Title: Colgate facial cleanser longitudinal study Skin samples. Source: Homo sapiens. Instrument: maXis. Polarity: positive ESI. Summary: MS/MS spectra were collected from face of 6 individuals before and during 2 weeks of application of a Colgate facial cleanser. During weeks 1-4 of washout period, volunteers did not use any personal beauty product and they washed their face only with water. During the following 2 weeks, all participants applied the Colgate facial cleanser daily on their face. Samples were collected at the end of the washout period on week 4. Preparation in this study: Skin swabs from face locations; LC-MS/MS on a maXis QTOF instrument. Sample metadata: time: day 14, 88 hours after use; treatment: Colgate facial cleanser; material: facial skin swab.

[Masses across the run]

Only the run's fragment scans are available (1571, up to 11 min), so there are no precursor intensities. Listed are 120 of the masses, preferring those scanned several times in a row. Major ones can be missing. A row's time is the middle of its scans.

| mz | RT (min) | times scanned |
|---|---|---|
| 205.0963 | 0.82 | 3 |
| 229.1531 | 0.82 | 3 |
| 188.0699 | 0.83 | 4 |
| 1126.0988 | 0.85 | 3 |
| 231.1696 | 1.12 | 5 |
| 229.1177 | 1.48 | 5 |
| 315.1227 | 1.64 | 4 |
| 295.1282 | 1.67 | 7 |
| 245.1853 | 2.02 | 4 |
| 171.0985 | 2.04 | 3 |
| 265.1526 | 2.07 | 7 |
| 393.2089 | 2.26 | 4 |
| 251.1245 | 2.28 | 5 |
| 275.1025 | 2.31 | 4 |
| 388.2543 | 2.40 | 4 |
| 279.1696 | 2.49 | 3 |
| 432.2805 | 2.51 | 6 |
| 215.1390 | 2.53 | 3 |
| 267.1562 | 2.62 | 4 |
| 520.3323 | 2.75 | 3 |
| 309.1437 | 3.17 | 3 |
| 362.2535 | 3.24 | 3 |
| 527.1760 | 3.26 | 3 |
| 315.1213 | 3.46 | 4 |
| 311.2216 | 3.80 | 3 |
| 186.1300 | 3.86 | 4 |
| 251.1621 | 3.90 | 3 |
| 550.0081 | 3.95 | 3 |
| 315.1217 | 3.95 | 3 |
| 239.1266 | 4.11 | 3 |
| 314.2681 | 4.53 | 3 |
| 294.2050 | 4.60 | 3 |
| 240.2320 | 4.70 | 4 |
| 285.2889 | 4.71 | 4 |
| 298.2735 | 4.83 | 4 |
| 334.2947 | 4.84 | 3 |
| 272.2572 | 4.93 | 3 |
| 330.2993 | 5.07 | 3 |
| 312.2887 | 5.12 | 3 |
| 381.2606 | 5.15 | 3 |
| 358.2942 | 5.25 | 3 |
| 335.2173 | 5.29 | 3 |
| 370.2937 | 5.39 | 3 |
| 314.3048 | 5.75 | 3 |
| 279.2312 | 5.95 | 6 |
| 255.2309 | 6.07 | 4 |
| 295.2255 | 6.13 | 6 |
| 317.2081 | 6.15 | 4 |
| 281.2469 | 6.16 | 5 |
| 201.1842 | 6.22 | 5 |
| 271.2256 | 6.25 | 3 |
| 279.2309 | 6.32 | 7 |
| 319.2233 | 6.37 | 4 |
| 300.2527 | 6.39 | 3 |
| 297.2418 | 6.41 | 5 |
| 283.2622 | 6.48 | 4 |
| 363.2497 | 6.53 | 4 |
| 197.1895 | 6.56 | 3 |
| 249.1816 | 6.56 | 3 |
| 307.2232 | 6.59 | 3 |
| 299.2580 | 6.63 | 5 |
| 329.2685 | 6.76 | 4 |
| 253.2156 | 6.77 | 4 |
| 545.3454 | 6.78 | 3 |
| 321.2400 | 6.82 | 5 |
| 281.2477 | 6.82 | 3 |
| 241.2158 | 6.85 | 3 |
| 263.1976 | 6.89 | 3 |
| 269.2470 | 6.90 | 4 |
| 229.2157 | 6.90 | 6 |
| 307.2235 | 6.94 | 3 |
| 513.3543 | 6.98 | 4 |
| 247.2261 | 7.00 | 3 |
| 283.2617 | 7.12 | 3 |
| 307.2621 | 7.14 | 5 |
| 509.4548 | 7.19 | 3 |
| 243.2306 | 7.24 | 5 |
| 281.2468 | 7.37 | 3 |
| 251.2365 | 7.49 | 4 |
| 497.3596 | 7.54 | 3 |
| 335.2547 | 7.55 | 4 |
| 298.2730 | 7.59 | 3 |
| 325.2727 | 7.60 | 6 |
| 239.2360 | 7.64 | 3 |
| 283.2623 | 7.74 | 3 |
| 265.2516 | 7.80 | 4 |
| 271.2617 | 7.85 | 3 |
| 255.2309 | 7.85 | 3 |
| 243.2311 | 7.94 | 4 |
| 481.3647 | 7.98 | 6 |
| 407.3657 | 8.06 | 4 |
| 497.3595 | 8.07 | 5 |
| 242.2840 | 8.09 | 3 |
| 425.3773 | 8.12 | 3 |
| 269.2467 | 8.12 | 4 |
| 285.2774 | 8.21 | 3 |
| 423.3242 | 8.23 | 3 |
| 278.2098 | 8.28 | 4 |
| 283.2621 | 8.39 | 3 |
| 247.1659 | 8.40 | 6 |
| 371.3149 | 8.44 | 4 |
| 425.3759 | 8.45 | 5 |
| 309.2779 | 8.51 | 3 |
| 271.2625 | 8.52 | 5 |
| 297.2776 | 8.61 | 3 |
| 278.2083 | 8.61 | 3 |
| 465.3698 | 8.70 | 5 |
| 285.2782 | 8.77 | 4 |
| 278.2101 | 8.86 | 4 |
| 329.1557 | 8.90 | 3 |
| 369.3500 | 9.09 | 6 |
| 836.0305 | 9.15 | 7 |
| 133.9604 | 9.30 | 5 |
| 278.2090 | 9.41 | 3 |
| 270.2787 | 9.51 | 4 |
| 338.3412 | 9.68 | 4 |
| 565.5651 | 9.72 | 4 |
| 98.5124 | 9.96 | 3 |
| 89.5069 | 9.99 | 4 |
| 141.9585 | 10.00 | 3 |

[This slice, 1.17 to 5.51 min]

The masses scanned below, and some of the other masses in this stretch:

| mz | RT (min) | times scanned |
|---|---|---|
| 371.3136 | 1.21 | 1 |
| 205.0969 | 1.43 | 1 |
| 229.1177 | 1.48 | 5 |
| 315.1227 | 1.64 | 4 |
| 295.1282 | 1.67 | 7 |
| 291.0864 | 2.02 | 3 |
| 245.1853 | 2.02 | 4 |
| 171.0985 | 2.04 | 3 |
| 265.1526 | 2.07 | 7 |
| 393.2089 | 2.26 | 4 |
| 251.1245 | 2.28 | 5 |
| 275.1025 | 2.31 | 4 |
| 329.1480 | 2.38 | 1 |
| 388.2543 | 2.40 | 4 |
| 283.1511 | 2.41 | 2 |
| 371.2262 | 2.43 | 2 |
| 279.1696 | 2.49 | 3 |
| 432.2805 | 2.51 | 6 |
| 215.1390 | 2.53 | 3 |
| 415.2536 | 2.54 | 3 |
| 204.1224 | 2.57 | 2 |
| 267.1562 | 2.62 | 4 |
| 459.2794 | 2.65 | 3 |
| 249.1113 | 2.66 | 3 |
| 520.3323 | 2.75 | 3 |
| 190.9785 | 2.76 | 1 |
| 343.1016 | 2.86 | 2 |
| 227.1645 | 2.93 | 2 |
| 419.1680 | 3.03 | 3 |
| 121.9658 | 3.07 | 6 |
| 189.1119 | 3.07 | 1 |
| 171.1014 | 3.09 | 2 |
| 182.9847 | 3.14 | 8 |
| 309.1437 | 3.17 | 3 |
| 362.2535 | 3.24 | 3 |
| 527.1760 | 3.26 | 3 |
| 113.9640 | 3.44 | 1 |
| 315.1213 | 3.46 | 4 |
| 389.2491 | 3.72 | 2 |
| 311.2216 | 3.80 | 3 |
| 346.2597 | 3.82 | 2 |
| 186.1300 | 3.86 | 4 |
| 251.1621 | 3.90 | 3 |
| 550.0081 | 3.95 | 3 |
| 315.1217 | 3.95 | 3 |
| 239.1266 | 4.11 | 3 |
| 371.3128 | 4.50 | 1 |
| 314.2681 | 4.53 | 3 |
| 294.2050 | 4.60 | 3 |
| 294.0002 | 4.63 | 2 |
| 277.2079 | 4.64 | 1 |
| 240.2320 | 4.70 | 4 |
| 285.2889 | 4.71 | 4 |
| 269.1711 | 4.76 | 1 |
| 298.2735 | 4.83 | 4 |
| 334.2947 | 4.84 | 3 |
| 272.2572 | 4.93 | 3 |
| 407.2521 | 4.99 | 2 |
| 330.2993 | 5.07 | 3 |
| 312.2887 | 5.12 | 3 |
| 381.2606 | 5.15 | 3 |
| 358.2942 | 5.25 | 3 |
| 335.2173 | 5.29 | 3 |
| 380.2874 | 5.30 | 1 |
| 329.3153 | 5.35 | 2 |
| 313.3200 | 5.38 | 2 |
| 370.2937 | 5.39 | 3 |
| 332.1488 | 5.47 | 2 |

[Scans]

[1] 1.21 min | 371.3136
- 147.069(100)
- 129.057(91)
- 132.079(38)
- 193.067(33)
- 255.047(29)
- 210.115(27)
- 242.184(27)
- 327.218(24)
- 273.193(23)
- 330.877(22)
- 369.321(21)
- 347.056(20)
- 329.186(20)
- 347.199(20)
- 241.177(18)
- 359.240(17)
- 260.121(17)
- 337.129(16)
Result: Ion formula probably C22H43O4+. This scan alone may not settle the call. Much of the strong signal is not assigned to this ion.

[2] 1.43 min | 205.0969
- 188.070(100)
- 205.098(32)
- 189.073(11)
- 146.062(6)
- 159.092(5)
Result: The ion is C11H13N2O2+.
Peak assignments:
205.098 C11H13N2O2+ (precursor)
188.070 C11H10NO2+ loss of NH3
159.092 C10H11N2+ loss of CH2O2

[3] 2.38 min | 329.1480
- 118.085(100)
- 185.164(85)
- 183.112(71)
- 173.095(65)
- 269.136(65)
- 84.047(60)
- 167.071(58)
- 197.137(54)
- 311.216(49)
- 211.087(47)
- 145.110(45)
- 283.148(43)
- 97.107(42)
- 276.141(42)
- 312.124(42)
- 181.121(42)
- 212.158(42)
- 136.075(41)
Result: By mass alone: 118.085 C5H12NO2+.

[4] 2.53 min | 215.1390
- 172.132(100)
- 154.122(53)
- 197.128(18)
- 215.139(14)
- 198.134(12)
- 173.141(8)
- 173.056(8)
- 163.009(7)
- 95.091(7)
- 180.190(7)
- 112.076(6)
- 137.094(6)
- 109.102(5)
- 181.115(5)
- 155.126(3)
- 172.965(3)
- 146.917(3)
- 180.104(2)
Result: C10H19N2O3+; most likely C10H18N2O3 as [M+H]+. No structure assigned.
Candidates for C10H18N2O3 [M+H]+, with the chance of each:
Dethiobiotin, CC1NC(=O)NC1CCCCCC(=O)O: 0.38
2-[1-[(carbamoylamino)methyl]cyclohexyl]acetic acid, NC(=O)NCC1(CC(=O)O)CCCCC1: 0.16
not listed: 0.46
Peak assignments:
215.139 C10H19N2O3+ (precursor)
197.128 C10H17N2O2+ loss of H2O
172.132 C9H18NO2+ loss of HNCO
154.122 C9H16NO+ loss of CH3NO2
112.076 C6H10NO+ loss of C4H9NO2
109.102 C8H13+ loss of C2H6N2O3

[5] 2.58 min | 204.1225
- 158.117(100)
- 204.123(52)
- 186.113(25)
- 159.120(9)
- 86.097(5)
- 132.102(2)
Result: The ion is C9H18NO4+.
Peak assignments:
204.123 C9H18NO4+ (precursor)
186.113 C9H16NO3+ loss of H2O
158.117 C8H16NO2+ loss of CH2O2
86.097 C5H12N+ loss of C4H6O4

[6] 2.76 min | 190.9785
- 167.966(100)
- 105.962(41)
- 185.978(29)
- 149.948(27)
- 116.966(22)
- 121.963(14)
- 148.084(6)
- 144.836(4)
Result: Likely inorganic or metal-containing ion.

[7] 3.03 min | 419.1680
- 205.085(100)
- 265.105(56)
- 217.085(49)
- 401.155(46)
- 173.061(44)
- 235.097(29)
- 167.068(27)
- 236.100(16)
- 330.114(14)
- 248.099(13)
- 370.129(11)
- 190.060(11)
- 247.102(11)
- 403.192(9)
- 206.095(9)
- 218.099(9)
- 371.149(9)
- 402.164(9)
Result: [M+H]+ of C22H26O8; best candidate, uncertain: syringaresinol, COc1cc(C2OCC3C(c4cc(OC)c(O)c(OC)c4)OCC23)cc(OC)c1O. Class: Furanoid lignans.
Candidates for C22H26O8 [M+H]+, with the chance of each:
syringaresinol, COc1cc(C2OCC3C(c4cc(OC)c(O)c(OC)c4)OCC23)cc(OC)c1O: 0.62
not listed: 0.38
Peak assignments:
401.155 C22H25O7+ loss of H2O
371.149 C21H23O6+ loss of CH4O2
265.105 C14H17O5+ loss of C8H10O3
235.097 C13H15O4+ loss of C9H12O4
217.085 C13H13O3+
205.085 C12H13O3+

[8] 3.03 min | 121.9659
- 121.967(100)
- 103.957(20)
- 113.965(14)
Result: Likely inorganic or metal-containing ion. This scan alone may not settle the call.

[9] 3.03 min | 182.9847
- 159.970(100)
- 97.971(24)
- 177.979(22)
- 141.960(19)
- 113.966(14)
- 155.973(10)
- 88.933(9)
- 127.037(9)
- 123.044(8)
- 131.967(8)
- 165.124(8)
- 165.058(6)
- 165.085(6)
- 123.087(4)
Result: Likely inorganic or metal-containing ion.

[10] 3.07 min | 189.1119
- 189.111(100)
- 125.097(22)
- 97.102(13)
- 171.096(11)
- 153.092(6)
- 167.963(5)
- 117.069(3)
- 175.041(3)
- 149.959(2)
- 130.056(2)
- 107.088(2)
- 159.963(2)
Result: [M+H]+ of C9H16O4; best candidate, uncertain: Azelaic acid, O=C(O)CCCCCCCC(=O)O. Class: Fatty Acyls. This scan alone may not settle the call.
Candidates for C9H16O4 [M+H]+, with the chance of each:
Azelaic acid, O=C(O)CCCCCCCC(=O)O: 0.50
not listed: 0.50
Peak assignments:
189.111 C9H17O4+ (precursor)
153.092 C9H13O2+ loss of 2 H2O
125.097 C8H13O+ loss of CH2O2 + H2O
117.069 C9H9+
97.102 C7H13+ loss of C2H4O4

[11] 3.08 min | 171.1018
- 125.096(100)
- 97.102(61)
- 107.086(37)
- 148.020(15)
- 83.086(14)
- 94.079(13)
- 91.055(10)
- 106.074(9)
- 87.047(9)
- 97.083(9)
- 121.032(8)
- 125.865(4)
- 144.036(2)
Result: Elutes with scan 10, and the two masses fit one molecule, C9H16O4, as [M+H]+ there and [M+H-H2O]+ here. So this ion is probably C9H15O3+.
Peak assignments:
125.096 C8H13O+ loss of CH2O2
107.086 C8H11+ loss of CH2O2 + H2O
97.102 C7H13+ loss of C2H2O3
91.055 C7H7+
83.086 C6H11+ loss of C3H4O3

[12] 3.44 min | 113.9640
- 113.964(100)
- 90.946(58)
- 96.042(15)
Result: Likely inorganic or metal-containing ion. This scan alone may not settle the call.

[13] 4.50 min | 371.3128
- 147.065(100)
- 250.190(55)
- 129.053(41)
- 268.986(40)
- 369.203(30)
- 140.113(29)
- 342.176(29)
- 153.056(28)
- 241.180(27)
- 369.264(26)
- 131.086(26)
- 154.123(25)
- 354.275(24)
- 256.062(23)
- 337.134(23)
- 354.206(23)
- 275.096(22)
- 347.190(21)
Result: The ion is C22H43O4+. This scan alone may not settle the call. Much of the strong signal is not assigned to this ion.

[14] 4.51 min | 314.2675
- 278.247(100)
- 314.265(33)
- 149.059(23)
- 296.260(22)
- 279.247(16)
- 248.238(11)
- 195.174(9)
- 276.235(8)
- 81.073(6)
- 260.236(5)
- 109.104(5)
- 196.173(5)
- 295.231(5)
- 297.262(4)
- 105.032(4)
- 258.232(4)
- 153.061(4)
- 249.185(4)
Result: C18H36NO3+; most likely C18H35NO3 as [M+H]+. No structure assigned.
Peak assignments:
314.265 C18H36NO3+ (precursor)
296.260 C18H34NO2+ loss of H2O
278.247 C18H32NO+ loss of 2 H2O
260.236 C18H30N+ loss of 3 H2O
248.238 C17H30N+
195.174 C13H23O+ loss of C5H13NO2

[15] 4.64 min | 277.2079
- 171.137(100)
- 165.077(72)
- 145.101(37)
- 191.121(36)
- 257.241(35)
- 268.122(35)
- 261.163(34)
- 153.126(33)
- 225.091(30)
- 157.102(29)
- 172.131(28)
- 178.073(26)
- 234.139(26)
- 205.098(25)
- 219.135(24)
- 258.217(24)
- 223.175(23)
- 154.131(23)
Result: Precursor loses 3 H2O to 223.175.

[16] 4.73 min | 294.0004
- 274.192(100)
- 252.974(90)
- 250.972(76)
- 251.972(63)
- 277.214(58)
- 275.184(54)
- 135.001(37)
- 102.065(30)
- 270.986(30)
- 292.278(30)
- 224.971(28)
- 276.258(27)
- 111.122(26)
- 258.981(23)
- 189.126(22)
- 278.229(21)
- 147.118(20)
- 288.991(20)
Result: Not annotated.

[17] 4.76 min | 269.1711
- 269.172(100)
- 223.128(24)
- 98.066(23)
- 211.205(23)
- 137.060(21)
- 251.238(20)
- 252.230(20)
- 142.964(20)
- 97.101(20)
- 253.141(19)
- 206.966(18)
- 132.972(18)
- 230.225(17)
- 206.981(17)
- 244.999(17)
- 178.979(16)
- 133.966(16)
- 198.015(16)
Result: Precursor loses C2H6O to 223.128. By mass alone: 97.101 C7H13+.

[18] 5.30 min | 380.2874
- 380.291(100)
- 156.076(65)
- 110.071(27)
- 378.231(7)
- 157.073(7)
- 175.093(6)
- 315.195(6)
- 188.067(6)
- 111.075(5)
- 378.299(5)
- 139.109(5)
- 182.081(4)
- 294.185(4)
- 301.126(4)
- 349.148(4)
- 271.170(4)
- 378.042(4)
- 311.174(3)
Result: [M+H]+ of C21H37N3O3; probably His-C15:0, CCCCCCCCCCCCCCC(=O)NC(Cc1ncc[nH]1)C(=O)O or a near isomer. Class: Carboxylic acids and derivatives. This scan alone may not settle the call.
Candidates for C21H37N3O3 [M+H]+, with the chance of each:
His-C15:0, CCCCCCCCCCCCCCC(=O)NC(Cc1ncc[nH]1)C(=O)O: 0.24
3-(1H-imidazol-5-yl)-2-(pentadecanoylamino)propanoic acid, CCCCCCCCCCCCCCC(=O)NC(Cc1cnc[nH]1)C(=O)O (in silico): 0.07
not listed: 0.69
Peak assignments:
380.291 C21H38N3O3+ (precursor)
182.081 C9H12NO3+ loss of C12H26N2
156.076 C6H10N3O2+
110.071 C5H8N3+

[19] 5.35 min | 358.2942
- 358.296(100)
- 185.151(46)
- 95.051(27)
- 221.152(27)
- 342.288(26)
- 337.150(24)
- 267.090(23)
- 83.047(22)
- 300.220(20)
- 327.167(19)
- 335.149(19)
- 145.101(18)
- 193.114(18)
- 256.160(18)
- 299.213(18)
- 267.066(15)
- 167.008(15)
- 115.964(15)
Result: The ion is C20H40NO4+. This scan alone may not settle the call. Much of the strong signal is not assigned to this ion.

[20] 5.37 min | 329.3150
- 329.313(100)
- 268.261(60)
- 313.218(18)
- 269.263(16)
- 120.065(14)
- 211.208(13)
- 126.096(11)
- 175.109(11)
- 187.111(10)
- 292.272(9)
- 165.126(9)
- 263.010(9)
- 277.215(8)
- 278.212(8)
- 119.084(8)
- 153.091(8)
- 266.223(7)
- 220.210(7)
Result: The ion is C19H41N2O2+. This scan alone may not settle the call.

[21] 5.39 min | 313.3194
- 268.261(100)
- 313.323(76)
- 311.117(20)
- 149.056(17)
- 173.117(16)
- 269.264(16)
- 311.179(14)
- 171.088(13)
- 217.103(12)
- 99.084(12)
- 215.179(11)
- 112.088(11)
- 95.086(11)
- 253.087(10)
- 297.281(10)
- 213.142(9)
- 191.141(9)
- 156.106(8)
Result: Ion formula probably C19H41N2O+. This scan alone may not settle the call.

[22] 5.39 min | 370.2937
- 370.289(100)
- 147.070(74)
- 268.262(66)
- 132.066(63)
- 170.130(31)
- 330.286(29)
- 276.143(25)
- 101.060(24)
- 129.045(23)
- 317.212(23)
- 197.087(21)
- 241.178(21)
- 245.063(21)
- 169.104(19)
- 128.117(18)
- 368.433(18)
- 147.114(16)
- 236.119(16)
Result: By mass alone: 132.066 C5H10NO3+, 128.117 C6H14N3+.

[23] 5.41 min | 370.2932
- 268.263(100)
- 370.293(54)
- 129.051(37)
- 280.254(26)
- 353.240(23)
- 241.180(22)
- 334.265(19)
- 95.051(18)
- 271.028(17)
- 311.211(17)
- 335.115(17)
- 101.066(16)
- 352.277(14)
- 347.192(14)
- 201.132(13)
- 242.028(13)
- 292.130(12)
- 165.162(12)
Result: Ion formula probably C21H40NO4+. This scan alone may not settle the call. Much of the strong signal is not assigned to this ion.

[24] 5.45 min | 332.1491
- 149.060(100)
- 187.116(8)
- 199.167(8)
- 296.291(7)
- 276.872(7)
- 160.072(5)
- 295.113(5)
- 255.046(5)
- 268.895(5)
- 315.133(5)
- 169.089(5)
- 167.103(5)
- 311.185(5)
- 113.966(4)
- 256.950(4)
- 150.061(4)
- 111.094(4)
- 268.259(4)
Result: Ion formula probably C18H22NO5+.
Peak assignments:
149.060 C9H9O2+ loss of C9H13NO3

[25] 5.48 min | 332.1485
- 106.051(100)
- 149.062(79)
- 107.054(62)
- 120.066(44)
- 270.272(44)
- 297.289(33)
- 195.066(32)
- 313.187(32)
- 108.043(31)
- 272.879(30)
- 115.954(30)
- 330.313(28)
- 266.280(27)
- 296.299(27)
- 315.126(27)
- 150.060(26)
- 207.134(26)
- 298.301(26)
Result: Ion formula probably C18H22NO5+.

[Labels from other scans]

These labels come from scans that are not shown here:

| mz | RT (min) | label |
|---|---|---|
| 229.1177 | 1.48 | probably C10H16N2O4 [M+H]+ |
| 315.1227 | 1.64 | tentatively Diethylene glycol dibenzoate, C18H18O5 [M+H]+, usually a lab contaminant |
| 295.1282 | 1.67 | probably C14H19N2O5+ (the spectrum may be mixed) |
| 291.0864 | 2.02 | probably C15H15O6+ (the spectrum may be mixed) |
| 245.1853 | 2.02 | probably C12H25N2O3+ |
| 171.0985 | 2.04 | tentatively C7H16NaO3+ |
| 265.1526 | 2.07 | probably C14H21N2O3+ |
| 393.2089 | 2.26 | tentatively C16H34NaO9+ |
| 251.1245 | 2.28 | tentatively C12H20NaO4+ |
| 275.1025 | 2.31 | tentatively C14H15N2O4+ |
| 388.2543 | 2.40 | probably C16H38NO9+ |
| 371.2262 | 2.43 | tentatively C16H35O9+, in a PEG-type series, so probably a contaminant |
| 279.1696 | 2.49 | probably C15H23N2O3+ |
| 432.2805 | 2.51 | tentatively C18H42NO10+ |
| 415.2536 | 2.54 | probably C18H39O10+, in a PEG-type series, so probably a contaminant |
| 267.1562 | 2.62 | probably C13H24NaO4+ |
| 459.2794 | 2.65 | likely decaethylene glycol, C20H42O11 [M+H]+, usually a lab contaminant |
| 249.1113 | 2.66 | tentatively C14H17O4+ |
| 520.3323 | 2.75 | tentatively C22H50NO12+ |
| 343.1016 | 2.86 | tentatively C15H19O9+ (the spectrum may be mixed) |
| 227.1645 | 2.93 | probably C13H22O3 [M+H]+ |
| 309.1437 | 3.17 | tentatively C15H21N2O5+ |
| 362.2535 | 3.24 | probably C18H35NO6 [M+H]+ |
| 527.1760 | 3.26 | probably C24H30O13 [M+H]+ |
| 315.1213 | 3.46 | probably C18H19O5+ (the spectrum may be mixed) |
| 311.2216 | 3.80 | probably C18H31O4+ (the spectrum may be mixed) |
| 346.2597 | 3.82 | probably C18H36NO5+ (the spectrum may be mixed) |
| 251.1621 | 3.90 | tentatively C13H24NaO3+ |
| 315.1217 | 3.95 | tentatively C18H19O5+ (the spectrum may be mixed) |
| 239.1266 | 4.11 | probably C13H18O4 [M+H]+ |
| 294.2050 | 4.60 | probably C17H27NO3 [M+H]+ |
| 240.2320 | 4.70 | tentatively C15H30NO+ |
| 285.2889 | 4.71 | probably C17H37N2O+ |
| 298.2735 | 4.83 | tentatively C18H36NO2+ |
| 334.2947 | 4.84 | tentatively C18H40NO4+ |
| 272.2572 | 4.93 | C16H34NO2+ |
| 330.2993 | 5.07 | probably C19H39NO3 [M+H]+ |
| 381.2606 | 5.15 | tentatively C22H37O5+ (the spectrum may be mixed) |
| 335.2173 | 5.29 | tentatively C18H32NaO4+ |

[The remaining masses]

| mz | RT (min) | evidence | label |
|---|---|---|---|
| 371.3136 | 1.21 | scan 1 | tentatively C22H43O4+ (the spectrum may be mixed) |
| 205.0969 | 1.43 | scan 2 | C11H13N2O2+ |
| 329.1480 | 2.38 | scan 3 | unknown |
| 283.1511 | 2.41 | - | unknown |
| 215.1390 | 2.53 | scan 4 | probably C10H18N2O3 [M+H]+ |
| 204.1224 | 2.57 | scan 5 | C9H18NO4+ |
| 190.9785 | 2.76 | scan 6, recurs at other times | probably an inorganic or metal-containing ion (perhaps background, or a peak's tail) |
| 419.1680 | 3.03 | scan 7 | tentatively syringaresinol, C22H26O8 [M+H]+ |
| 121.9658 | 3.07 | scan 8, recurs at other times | probably an inorganic or metal-containing ion (perhaps background, or a peak's tail) |
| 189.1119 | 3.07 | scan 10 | tentatively Azelaic acid, C9H16O4 [M+H]+ |
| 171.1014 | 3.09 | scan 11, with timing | probably [M+H-H2O]+ of the molecule that gives 189.1119 (tentatively Azelaic acid) |
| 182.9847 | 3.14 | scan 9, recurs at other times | probably an inorganic or metal-containing ion (perhaps background, or a peak's tail) |
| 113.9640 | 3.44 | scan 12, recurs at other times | probably an inorganic or metal-containing ion (perhaps background, or a peak's tail) |
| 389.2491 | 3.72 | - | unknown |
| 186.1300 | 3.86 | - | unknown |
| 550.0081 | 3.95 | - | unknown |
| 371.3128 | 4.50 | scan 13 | probably C22H43O4+ (the spectrum may be mixed) |
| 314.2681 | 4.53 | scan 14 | probably C18H35NO3 [M+H]+ |
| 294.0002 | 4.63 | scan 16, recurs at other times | unknown (perhaps background, or a peak's tail) |
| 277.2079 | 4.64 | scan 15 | unknown |
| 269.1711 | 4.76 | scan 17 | unknown |
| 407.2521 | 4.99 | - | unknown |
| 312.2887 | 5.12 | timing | probably [M+H-H2O]+ of the molecule that gives 330.2993 (C19H39NO3) |
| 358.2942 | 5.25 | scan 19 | probably C20H40NO4+ (the spectrum may be mixed) |
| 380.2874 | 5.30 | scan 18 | likely His-C15:0 or an isomer, C21H37N3O3 [M+H]+ |
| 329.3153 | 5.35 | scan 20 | probably C19H41N2O2+ |
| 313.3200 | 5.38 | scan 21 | tentatively C19H41N2O+ |
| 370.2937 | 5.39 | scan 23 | tentatively C21H40NO4+ (the spectrum may be mixed) |
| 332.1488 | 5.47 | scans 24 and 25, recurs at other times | tentatively C18H22NO5+ (perhaps background, or a peak's tail) |

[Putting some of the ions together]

- At 3.07 min, 2 masses probably come from one molecule, tentatively Azelaic acid (C9H16O4): 189.1119 [M+H]+ and 171.1014 [M+H-H2O]+.
- At 5.07 min, 2 masses probably come from one molecule, C19H39NO3: 330.2993 [M+H]+ and 312.2887 [M+H-H2O]+.